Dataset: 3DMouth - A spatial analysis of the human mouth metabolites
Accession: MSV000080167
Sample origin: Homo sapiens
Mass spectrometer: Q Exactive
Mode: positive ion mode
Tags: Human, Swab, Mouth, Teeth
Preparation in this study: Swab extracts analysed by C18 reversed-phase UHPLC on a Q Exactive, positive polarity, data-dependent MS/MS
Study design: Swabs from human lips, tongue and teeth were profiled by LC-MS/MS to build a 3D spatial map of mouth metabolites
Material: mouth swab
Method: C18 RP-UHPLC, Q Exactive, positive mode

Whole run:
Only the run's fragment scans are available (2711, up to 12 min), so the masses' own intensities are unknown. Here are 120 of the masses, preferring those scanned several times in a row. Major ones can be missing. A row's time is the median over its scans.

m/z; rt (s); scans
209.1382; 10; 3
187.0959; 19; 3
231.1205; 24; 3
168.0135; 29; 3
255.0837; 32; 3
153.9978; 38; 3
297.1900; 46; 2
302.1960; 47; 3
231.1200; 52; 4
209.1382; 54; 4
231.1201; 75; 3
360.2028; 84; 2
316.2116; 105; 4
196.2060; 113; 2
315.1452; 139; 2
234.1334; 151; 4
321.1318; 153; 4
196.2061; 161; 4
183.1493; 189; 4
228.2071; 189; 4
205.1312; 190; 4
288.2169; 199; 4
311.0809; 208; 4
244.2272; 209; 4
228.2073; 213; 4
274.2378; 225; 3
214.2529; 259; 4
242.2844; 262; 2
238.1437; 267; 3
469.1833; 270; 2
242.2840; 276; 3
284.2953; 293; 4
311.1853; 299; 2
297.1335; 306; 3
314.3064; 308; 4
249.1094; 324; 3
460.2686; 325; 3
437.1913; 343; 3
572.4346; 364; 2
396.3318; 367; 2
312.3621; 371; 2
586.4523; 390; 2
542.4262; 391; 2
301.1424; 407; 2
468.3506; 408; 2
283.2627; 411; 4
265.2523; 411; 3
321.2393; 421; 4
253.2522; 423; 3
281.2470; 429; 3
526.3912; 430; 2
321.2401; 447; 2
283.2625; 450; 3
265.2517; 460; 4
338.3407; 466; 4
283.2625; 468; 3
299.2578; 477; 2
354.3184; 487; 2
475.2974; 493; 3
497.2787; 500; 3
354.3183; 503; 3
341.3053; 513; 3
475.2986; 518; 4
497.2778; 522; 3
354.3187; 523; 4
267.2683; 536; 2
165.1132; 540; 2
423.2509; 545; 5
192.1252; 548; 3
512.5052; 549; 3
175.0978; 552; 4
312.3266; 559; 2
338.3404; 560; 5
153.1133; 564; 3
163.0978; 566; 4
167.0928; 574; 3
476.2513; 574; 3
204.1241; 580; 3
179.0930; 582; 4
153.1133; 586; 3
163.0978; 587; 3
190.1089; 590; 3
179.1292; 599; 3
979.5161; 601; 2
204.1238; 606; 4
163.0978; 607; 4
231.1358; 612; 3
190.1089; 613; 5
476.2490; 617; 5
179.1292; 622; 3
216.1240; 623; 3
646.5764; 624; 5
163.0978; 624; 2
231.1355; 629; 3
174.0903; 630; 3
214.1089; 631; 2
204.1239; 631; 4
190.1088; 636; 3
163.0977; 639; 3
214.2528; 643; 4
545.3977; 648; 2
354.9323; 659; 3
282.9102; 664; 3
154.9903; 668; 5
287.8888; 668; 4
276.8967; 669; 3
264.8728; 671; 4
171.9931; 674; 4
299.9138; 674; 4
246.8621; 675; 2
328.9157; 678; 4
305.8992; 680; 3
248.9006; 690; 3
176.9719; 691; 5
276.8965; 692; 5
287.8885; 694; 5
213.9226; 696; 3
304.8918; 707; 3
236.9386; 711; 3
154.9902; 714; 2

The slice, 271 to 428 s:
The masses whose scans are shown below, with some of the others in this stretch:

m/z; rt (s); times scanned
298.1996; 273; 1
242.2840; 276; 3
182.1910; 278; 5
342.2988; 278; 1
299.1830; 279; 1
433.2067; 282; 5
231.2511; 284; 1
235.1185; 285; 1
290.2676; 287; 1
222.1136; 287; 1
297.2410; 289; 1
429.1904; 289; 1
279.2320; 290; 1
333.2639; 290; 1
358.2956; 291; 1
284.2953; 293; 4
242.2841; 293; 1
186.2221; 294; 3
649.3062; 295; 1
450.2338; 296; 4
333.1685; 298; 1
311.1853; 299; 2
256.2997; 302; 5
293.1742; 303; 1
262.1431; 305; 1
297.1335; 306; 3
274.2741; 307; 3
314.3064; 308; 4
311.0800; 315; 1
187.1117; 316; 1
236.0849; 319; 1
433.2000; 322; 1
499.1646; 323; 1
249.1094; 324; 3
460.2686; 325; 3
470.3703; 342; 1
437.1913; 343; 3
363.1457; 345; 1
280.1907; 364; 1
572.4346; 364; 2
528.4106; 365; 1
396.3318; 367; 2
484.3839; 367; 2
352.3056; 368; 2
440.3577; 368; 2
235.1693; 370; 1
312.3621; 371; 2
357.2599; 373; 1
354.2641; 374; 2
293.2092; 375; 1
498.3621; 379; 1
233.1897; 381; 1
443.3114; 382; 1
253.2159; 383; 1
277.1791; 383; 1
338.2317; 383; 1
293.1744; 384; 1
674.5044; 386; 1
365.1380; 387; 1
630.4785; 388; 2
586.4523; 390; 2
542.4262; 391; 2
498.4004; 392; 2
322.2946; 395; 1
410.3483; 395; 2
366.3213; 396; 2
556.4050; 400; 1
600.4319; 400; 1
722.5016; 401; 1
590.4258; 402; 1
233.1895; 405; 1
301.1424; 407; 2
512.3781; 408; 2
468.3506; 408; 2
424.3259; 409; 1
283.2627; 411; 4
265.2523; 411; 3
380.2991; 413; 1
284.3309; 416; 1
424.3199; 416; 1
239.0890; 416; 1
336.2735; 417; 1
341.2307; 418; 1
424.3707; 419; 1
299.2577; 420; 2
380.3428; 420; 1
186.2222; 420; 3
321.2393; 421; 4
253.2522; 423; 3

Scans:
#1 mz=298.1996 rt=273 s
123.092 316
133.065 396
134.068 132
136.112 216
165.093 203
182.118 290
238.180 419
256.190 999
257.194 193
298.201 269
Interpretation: Ion formula probably C16H28NO4+.
Assigned peaks:
- 298.201 precursor
- 256.190 C14H26NO3+ loss of C2H2O
- 238.180 C14H24NO2+ loss of C2H4O2
- 182.118 C10H16NO2+ loss of C6H12O2
- 165.093 C10H13O2+ loss of C6H15NO2
- 136.112 C9H14N+ loss of C7H14O4
- 133.065 C9H9O+

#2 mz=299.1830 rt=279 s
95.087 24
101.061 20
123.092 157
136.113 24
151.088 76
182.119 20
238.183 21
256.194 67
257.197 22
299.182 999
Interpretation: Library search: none. Formula: undetermined. Fragments with one fitting formula: 136.113 C9H14N+, 95.087 C7H11+.

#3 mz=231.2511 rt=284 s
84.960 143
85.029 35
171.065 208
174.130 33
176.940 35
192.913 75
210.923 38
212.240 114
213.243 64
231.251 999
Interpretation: Ion formula probably C14H32NO+. The selected precursor is its M+1 isotope peak.

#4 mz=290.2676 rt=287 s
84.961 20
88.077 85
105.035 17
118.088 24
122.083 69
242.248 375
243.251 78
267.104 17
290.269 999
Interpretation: C16H36NO3+; most likely C16H35NO3 as [M+H]+. No structure assigned. Likely class: Organonitrogen compounds.
Assigned peaks:
- 290.269 precursor
- 242.248 C15H32NO+ loss of CH4O2
- 122.083 C4H12NO3+ loss of C12H24
- 118.088 C5H12NO2+ loss of C11H24O
- 88.077 C4H10NO+
Structure candidates for C16H35NO3 [M+H]+, most likely first:
- N,N-bis(2-hydroxyethyl)dodecan-1-amine oxide, CCCCCCCCCCCC[N+]([O-])(CCO)CCO (46%)
- other (54%)

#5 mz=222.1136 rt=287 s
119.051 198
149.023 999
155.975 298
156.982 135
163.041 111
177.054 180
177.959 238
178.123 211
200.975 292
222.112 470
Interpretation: Ion formula probably C12H16NO3+.
Assigned peaks:
- 222.112 precursor
- 178.123 C11H16NO+ loss of CO2
- 177.054 C10H9O3+ loss of C2H7N
- 163.041 C9H7O3+ loss of C3H9N
- 149.023 C8H5O3+ loss of C4H11N
- 119.051 C8H7O+ loss of C4H9NO2

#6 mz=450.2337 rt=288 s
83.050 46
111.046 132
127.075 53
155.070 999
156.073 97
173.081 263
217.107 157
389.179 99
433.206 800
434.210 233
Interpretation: Likely 1,4,7,14,17,20-hexaoxacyclohexacosane-8,13,21,26-tetrone, O=C1CCCCC(=O)OCCOCCOC(=O)CCCCC(=O)OCCOCCO1 (C20H32O10, [M+NH4]+).
Assigned peaks:
- 433.206 C20H33O10+ loss of NH3
- 389.179 C18H29O9+ loss of C2H7NO
- 217.107 C10H17O5+
- 173.081 C8H13O4+
- 155.070 C8H11O3+
- 127.075 C7H11O2+
- 111.046 C6H7O2+
- 83.050 C5H7O+
Structure candidates for C20H32O10 [M+NH4]+, most likely first:
- 1,4,7,14,17,20-hexaoxacyclohexacosane-8,13,21,26-tetrone, O=C1CCCCC(=O)OCCOCCOC(=O)CCCCC(=O)OCCOCCO1 (74%)
- other (26%)

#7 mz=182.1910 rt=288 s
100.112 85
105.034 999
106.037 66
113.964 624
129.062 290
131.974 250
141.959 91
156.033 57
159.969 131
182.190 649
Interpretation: Ion formula probably C12H24N+. Some main peaks are unassigned, so the spectrum may be mixed.

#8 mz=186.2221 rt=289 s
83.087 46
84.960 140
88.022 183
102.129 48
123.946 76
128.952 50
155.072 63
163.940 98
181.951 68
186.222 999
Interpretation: Ion formula probably C12H28N+. May be an in-source fragment.

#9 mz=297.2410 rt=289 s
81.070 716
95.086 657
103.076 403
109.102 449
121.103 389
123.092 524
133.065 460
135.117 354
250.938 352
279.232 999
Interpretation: Ion formula probably C18H33O3+.
Assigned peaks:
- 279.232 C18H31O2+ loss of H2O
- 135.117 C10H15+ loss of C8H18O3
- 133.065 C9H9O+
- 121.103 C9H13+ loss of C9H20O3
- 109.102 C8H13+ loss of C10H20O3
- 103.076 C5H11O2+ loss of C13H22O
- 95.086 C7H11+
- 81.070 C6H9+

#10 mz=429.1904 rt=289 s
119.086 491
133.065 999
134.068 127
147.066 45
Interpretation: Ion formula probably C24H29O7+.
Assigned peaks:
- 147.066 C6H11O4+
- 133.065 C9H9O+
- 119.086 C9H11+

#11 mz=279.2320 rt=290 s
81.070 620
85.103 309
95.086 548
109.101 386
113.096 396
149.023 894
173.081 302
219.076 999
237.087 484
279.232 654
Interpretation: The ion is C18H31O2+. This scan alone may not settle the call.
Assigned peaks:
- 279.232 precursor
- 113.096 C7H13O+ loss of C11H18O
- 109.101 C8H13+ loss of C10H18O2
- 95.086 C7H11+ loss of C11H20O2
- 85.103 C6H13+ loss of C12H18O2
- 81.070 C6H9+ loss of C12H22O2

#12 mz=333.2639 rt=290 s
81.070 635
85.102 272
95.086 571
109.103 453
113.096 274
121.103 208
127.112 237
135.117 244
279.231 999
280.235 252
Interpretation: C18H37O5+; most likely C18H36O5 as [M+H]+. No structure assigned. Likely class: Fatty Acyls.
Assigned peaks:
- 279.231 C18H31O2+ loss of 3 H2O
- 135.117 C10H15+
- 127.112 C8H15O+
- 121.103 C9H13+
- 113.096 C7H13O+
- 109.103 C8H13+
- 95.086 C7H11+
- 85.102 C6H13+
- 81.070 C6H9+
Structure candidates for C18H36O5 [M+H]+, most likely first:
- 9,11,12-trihydroxyoctadecanoic acid, CCCCCCC(O)C(O)CC(O)CCCCCCCC(=O)O (9%)
- 10,11,12-trihydroxyoctadecanoic acid, CCCCCCC(O)C(O)C(O)CCCCCCCCC(=O)O (6%)
- 9,10,12-trihydroxyoctadecanoic acid, CCCCCCC(O)CC(O)C(O)CCCCCCCC(=O)O (5%)
- other (80%)

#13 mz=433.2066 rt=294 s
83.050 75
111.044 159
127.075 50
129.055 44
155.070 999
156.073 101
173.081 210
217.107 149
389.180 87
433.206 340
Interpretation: Tentatively 1,4,7,14,17,20-hexaoxacyclohexacosane-8,13,21,26-tetrone, O=C1CCCCC(=O)OCCOCCOC(=O)CCCCC(=O)OCCOCCO1 (C20H32O10, [M+H]+). Likely class: Carboxylic acids and derivatives.
Assigned peaks:
- 433.206 precursor
- 389.180 C18H29O9+ loss of C2H4O
- 217.107 C10H17O5+
- 173.081 C8H13O4+
- 155.070 C8H11O3+
- 129.055 C6H9O3+
- 127.075 C7H11O2+
- 111.044 C6H7O2+
- 83.050 C5H7O+
Structure candidates for C20H32O10 [M+H]+, most likely first:
- 1,4,7,14,17,20-hexaoxacyclohexacosane-8,13,21,26-tetrone, O=C1CCCCC(=O)OCCOCCOC(=O)CCCCC(=O)OCCOCCO1 (67%)
- other (33%)

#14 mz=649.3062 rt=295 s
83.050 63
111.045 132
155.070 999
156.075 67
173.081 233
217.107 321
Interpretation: Ion formula probably C30H49O15+.
Assigned peaks:
- 217.107 C10H17O5+
- 173.081 C8H13O4+
- 155.070 C8H11O3+
- 111.045 C6H7O2+
- 83.050 C5H7O+
Structure candidates for C30H48O15 [M+H]+, most likely first:
- O=C1CCCCC(=O)OCCOCCOC(=O)CCCCC(=O)OCCOCCOC(=O)CCCCC(=O)OCCOCCO1 (in silico) (22%)
- other (78%)

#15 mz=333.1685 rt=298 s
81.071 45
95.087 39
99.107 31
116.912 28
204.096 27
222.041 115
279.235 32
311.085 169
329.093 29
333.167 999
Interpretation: Ion formula probably C17H26NaO5+. Another ion of the same compound would help confirm this.

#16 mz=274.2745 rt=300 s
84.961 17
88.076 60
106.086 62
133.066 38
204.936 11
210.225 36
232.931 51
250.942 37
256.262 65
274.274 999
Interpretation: The ion is C16H36NO2+. This scan alone may not settle the call.
Assigned peaks:
- 274.274 precursor
- 256.262 C16H34NO+ loss of H2O

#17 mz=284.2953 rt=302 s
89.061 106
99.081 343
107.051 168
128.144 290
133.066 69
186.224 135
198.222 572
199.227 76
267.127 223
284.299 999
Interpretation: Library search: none. Formula candidates: C18H38NO+ 0.55. The first would be C18H37NO as [M+H]+. Assuming C18H38NO+: fragments: 198.222 C13H28N+, 186.224 C12H28N+, 128.144 C8H18N+, 99.081 C6H11O+.

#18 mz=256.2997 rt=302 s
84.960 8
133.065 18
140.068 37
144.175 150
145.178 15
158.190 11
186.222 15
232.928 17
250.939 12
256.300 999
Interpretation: The ion is C17H38N+. Likely class: Organonitrogen compounds. This scan alone may not settle the call.
Assigned peaks:
- 256.300 precursor
- 186.222 C12H28N+ loss of C5H10
- 158.190 C10H24N+ loss of C7H14
- 144.175 C9H22N+ loss of C8H16

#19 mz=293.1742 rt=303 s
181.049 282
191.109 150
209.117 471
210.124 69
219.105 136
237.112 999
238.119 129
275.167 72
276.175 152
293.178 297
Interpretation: Ion formula probably C17H25O4+.
Assigned peaks:
- 293.178 precursor
- 275.167 C17H23O3+ loss of H2O
- 237.112 C13H17O4+ loss of C4H8
- 219.105 C13H15O3+ loss of C4H10O
- 209.117 C12H17O3+ loss of C5H8O
- 191.109 C12H15O2+ loss of C5H10O2
- 181.049 C9H9O4+ loss of C8H16

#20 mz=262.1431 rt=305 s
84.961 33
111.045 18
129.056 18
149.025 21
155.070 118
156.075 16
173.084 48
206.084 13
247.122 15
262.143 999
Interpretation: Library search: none. Formula candidates: C15H20NO3+ 0.65. The first would be C15H19NO3 as [M+H]+. Assuming C15H20NO3+: fragment formulas: 206.084 C11H12NO3+, 155.070 C8H11O3+, 149.025 C8H5O3+, 129.056 C6H9O3+, 111.045 C6H7O2+.

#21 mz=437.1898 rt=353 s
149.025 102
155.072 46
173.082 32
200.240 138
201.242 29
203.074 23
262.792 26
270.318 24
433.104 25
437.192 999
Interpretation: Ion formula probably C24H30NaO6+. This scan alone may not settle the call.

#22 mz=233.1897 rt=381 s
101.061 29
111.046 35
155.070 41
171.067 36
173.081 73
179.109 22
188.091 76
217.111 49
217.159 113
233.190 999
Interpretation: Ion formula probably C16H25O+. This scan alone may not settle the call.

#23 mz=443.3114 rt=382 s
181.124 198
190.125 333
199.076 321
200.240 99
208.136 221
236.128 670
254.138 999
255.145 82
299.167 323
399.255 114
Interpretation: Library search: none. Formula: undetermined.

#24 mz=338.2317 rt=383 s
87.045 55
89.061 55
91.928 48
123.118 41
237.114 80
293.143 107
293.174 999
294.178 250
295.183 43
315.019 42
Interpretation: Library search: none. Formula candidates: C19H32NO4+ 0.32. Neutral losses: C2H7N to 293.174. Fragments with one fitting formula: 89.061 C4H9O2+, 87.045 C4H7O2+.

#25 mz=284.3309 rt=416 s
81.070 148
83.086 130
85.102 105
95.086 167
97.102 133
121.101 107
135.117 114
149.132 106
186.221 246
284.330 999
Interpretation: Ion formula probably C19H42N+. This scan alone may not settle the call.

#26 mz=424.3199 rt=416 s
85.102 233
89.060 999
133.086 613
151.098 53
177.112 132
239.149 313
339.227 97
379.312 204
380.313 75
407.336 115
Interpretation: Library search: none. Formula: undetermined. Fragments with one fitting formula: 89.060 C4H9O2+, 85.102 C6H13+. Often a marker: 89.060 (polyethylene glycol unit); isomers are possible.

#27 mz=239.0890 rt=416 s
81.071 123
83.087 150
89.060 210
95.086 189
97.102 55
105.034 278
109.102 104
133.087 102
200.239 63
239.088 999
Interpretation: Tentatively Lactone G (AA-DEG), O=C1CCCCC(=O)OCCOCCO1 (C10H16O5, [M+Na]+). Another ion of the same compound would help confirm this.
Assigned peaks:
- 239.088 precursor
- 133.087 C6H13O3+ loss of C4H3NaO2
- 109.102 C8H13+ loss of C2H3NaO5
- 105.034 C7H5O+
- 97.102 C7H13+ loss of C3H3NaO5
- 95.086 C7H11+ loss of C3H5NaO5
- 89.060 C4H9O2+ loss of C6H7NaO3
- 83.087 C6H11+ loss of C4H5NaO5
- 81.071 C6H9+ loss of C4H7NaO5

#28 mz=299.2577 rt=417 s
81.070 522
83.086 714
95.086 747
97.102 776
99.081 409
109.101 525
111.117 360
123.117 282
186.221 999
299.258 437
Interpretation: C18H35O3+; most likely C18H34O3 as [M+H]+. No structure assigned.
Assigned peaks:
- 299.258 precursor
- 123.117 C9H15+ loss of C9H20O3
- 111.117 C8H15+ loss of C10H20O3
- 109.101 C8H13+ loss of C10H22O3
- 99.081 C6H11O+
- 97.102 C7H13+
- 95.086 C7H11+
- 83.086 C6H11+
- 81.070 C6H9+
Structure candidates for C18H34O3 [M+H]+, most likely first:
- FA 18:1+1O, CCCCCCCCC1OC1CCCCCCCC(=O)O (10%)
- other (90%)

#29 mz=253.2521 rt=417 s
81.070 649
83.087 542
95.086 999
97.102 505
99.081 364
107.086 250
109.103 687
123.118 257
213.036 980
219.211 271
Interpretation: The ion is C17H33O+. This scan alone may not settle the call.
Assigned peaks:
- 219.211 C16H27+
- 123.118 C9H15+ loss of C8H18O
- 109.103 C8H13+ loss of C9H20O
- 107.086 C8H11+
- 99.081 C6H11O+ loss of C11H22
- 97.102 C7H13+ loss of C10H20O
- 95.086 C7H11+ loss of C10H22O
- 83.087 C6H11+ loss of C11H22O
- 81.070 C6H9+ loss of C11H24O

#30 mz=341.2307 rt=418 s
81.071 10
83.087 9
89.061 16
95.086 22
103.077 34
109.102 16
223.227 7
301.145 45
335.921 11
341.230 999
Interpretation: C17H34NaO5+; most likely C17H34O5 as [M+Na]+. No structure assigned. Another ion of the same compound would help confirm this.
Assigned peaks:
- 341.230 precursor
- 109.102 C8H13+
- 103.077 C5H11O2+
- 95.086 C7H11+
- 83.087 C6H11+
- 81.071 C6H9+

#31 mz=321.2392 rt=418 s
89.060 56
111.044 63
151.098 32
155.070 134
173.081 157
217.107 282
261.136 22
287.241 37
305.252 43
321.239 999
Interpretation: Elutes with scan 28, and the two masses fit one molecule, C18H34O3, as [M+H]+ there and [M+Na]+ here. That would make the ion C18H34NaO3+.

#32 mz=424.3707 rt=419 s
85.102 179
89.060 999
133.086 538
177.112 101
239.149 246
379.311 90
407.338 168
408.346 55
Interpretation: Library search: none. Formula: undetermined. Fragments with one fitting formula: 89.060 C4H9O2+, 85.102 C6H13+. Often a marker: 89.060 (polyethylene glycol unit); isomers are possible.

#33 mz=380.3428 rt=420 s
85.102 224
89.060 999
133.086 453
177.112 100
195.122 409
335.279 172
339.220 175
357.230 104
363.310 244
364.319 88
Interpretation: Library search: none. Formula: undetermined. Fragments with one fitting formula: 89.060 C4H9O2+, 85.102 C6H13+. Often a marker: 89.060 (polyethylene glycol unit); isomers are possible.

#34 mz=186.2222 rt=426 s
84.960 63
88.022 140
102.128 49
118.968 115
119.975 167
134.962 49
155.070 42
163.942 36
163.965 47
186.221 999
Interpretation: Ion formula probably C12H28N+. This scan alone may not settle the call.

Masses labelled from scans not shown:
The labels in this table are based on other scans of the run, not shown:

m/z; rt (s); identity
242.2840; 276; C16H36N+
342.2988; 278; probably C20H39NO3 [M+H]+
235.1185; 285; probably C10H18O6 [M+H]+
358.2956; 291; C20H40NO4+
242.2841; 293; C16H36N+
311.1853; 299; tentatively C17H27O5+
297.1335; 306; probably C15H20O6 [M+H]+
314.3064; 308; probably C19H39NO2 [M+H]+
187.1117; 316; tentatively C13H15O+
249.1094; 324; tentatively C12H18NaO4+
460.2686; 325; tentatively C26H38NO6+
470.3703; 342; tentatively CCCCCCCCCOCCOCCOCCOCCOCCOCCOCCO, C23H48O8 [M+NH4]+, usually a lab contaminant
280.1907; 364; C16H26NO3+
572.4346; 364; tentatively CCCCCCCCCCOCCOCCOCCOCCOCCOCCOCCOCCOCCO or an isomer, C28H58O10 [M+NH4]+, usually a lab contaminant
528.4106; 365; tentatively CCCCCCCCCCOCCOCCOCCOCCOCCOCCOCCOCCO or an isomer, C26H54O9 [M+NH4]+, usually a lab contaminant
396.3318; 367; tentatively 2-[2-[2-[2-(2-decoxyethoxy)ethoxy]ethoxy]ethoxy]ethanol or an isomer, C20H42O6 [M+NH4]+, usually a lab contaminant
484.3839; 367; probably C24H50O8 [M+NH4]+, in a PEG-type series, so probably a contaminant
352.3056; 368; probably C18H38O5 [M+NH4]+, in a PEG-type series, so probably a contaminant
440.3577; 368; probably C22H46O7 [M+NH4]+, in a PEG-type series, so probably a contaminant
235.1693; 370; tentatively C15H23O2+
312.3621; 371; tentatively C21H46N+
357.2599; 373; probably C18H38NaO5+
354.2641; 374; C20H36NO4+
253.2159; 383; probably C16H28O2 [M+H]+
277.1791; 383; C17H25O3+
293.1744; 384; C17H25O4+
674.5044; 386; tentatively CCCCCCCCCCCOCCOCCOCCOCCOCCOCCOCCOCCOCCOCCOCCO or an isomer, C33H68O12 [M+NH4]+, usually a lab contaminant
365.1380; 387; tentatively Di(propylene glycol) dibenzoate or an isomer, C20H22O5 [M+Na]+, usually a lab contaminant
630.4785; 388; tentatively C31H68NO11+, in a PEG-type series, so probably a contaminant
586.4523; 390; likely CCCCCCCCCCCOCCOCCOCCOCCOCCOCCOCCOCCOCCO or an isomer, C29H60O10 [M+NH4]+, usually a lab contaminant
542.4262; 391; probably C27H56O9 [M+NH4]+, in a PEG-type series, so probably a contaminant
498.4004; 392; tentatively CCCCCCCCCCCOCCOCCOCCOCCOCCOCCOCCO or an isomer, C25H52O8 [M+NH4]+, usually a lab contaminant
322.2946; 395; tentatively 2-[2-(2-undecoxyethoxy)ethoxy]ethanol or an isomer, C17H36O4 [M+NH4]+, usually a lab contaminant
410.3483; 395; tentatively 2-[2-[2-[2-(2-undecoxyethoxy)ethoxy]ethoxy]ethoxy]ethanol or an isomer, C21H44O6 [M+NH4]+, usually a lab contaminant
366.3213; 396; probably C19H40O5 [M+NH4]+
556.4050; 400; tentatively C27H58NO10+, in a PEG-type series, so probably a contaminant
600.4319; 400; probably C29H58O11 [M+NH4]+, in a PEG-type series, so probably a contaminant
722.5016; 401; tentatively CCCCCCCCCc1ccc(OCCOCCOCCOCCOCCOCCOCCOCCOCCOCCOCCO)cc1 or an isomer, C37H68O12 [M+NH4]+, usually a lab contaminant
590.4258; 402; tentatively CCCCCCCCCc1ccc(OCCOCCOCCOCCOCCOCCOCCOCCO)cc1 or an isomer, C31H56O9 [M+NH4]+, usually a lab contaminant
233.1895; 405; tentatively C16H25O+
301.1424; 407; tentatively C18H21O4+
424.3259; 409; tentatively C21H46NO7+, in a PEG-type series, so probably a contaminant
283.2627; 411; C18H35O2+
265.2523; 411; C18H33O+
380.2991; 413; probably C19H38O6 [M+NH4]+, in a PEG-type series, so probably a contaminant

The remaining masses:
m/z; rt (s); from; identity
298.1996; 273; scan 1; tentatively C16H28NO4+
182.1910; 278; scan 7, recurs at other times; tentatively C12H24N+ (the spectrum may be mixed) (perhaps background, or a peak's tail)
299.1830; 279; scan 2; unlabelled
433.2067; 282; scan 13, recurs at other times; tentatively 1,4,7,14,17,20-hexaoxacyclohexacosane-8,13,21,26-tetrone, C20H32O10 [M+H]+, usually a lab contaminant (perhaps background, or a peak's tail)
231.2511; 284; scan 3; perhaps an isotope peak of C14H32NO+
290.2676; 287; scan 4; probably C16H35NO3 [M+H]+
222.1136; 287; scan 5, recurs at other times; tentatively C12H16NO3+ (perhaps background, or a peak's tail)
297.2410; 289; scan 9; tentatively C18H33O3+
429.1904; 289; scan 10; tentatively C24H29O7+
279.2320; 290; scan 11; probably C18H31O2+
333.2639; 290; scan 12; probably C18H36O5 [M+H]+
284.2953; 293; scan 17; unlabelled
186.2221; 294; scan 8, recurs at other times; tentatively C12H28N+ (perhaps background, or a peak's tail)
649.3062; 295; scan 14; tentatively C30H49O15+
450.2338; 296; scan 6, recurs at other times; likely 1,4,7,14,17,20-hexaoxacyclohexacosane-8,13,21,26-tetrone, C20H32O10 [M+NH4]+, usually a lab contaminant (perhaps background, or a peak's tail)
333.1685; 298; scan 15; tentatively C17H26NaO5+
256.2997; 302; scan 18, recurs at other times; probably C17H38N+ (perhaps background, or a peak's tail)
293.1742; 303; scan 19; tentatively C17H25O4+
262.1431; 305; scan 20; unlabelled
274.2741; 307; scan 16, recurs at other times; probably C16H36NO2+ (perhaps background, or a peak's tail)
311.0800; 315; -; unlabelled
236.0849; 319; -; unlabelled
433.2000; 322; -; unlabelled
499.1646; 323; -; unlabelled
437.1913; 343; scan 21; tentatively C24H30NaO6+
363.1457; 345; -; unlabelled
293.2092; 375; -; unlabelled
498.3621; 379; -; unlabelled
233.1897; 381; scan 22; tentatively C16H25O+
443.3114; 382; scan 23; unlabelled
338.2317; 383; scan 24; unlabelled
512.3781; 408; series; probably a PEG-type polymer or detergent, in a series with steps of C2H4O
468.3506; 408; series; probably a PEG-type polymer or detergent, in a series with steps of C2H4O
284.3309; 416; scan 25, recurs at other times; tentatively C19H42N+ (perhaps background, or a peak's tail)
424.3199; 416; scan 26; unlabelled
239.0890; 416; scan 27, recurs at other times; tentatively Lactone G (AA-DEG), C10H16O5 [M+Na]+, usually a lab contaminant (perhaps background, or a peak's tail)
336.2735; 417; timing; probably [M+NH4]+ of the molecule that gives 341.2307 (C17H34O5)
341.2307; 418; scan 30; probably C17H34O5 [M+Na]+
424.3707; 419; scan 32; unlabelled
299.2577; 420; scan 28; probably C18H34O3 [M+H]+
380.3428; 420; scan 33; unlabelled
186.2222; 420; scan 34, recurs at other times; tentatively C12H28N+ (perhaps background, or a peak's tail)
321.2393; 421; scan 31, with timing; probably [M+Na]+ of the molecule that gives 299.2577 (C18H34O3)
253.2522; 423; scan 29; probably C17H33O+

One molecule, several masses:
- At 418 s, 2 masses probably come from one molecule, C17H34O5: 341.2307 [M+Na]+ and 336.2735 [M+NH4]+.
- At 420 s, 2 masses probably come from one molecule, C18H34O3: 299.2577 [M+H]+ and 321.2393 [M+Na]+.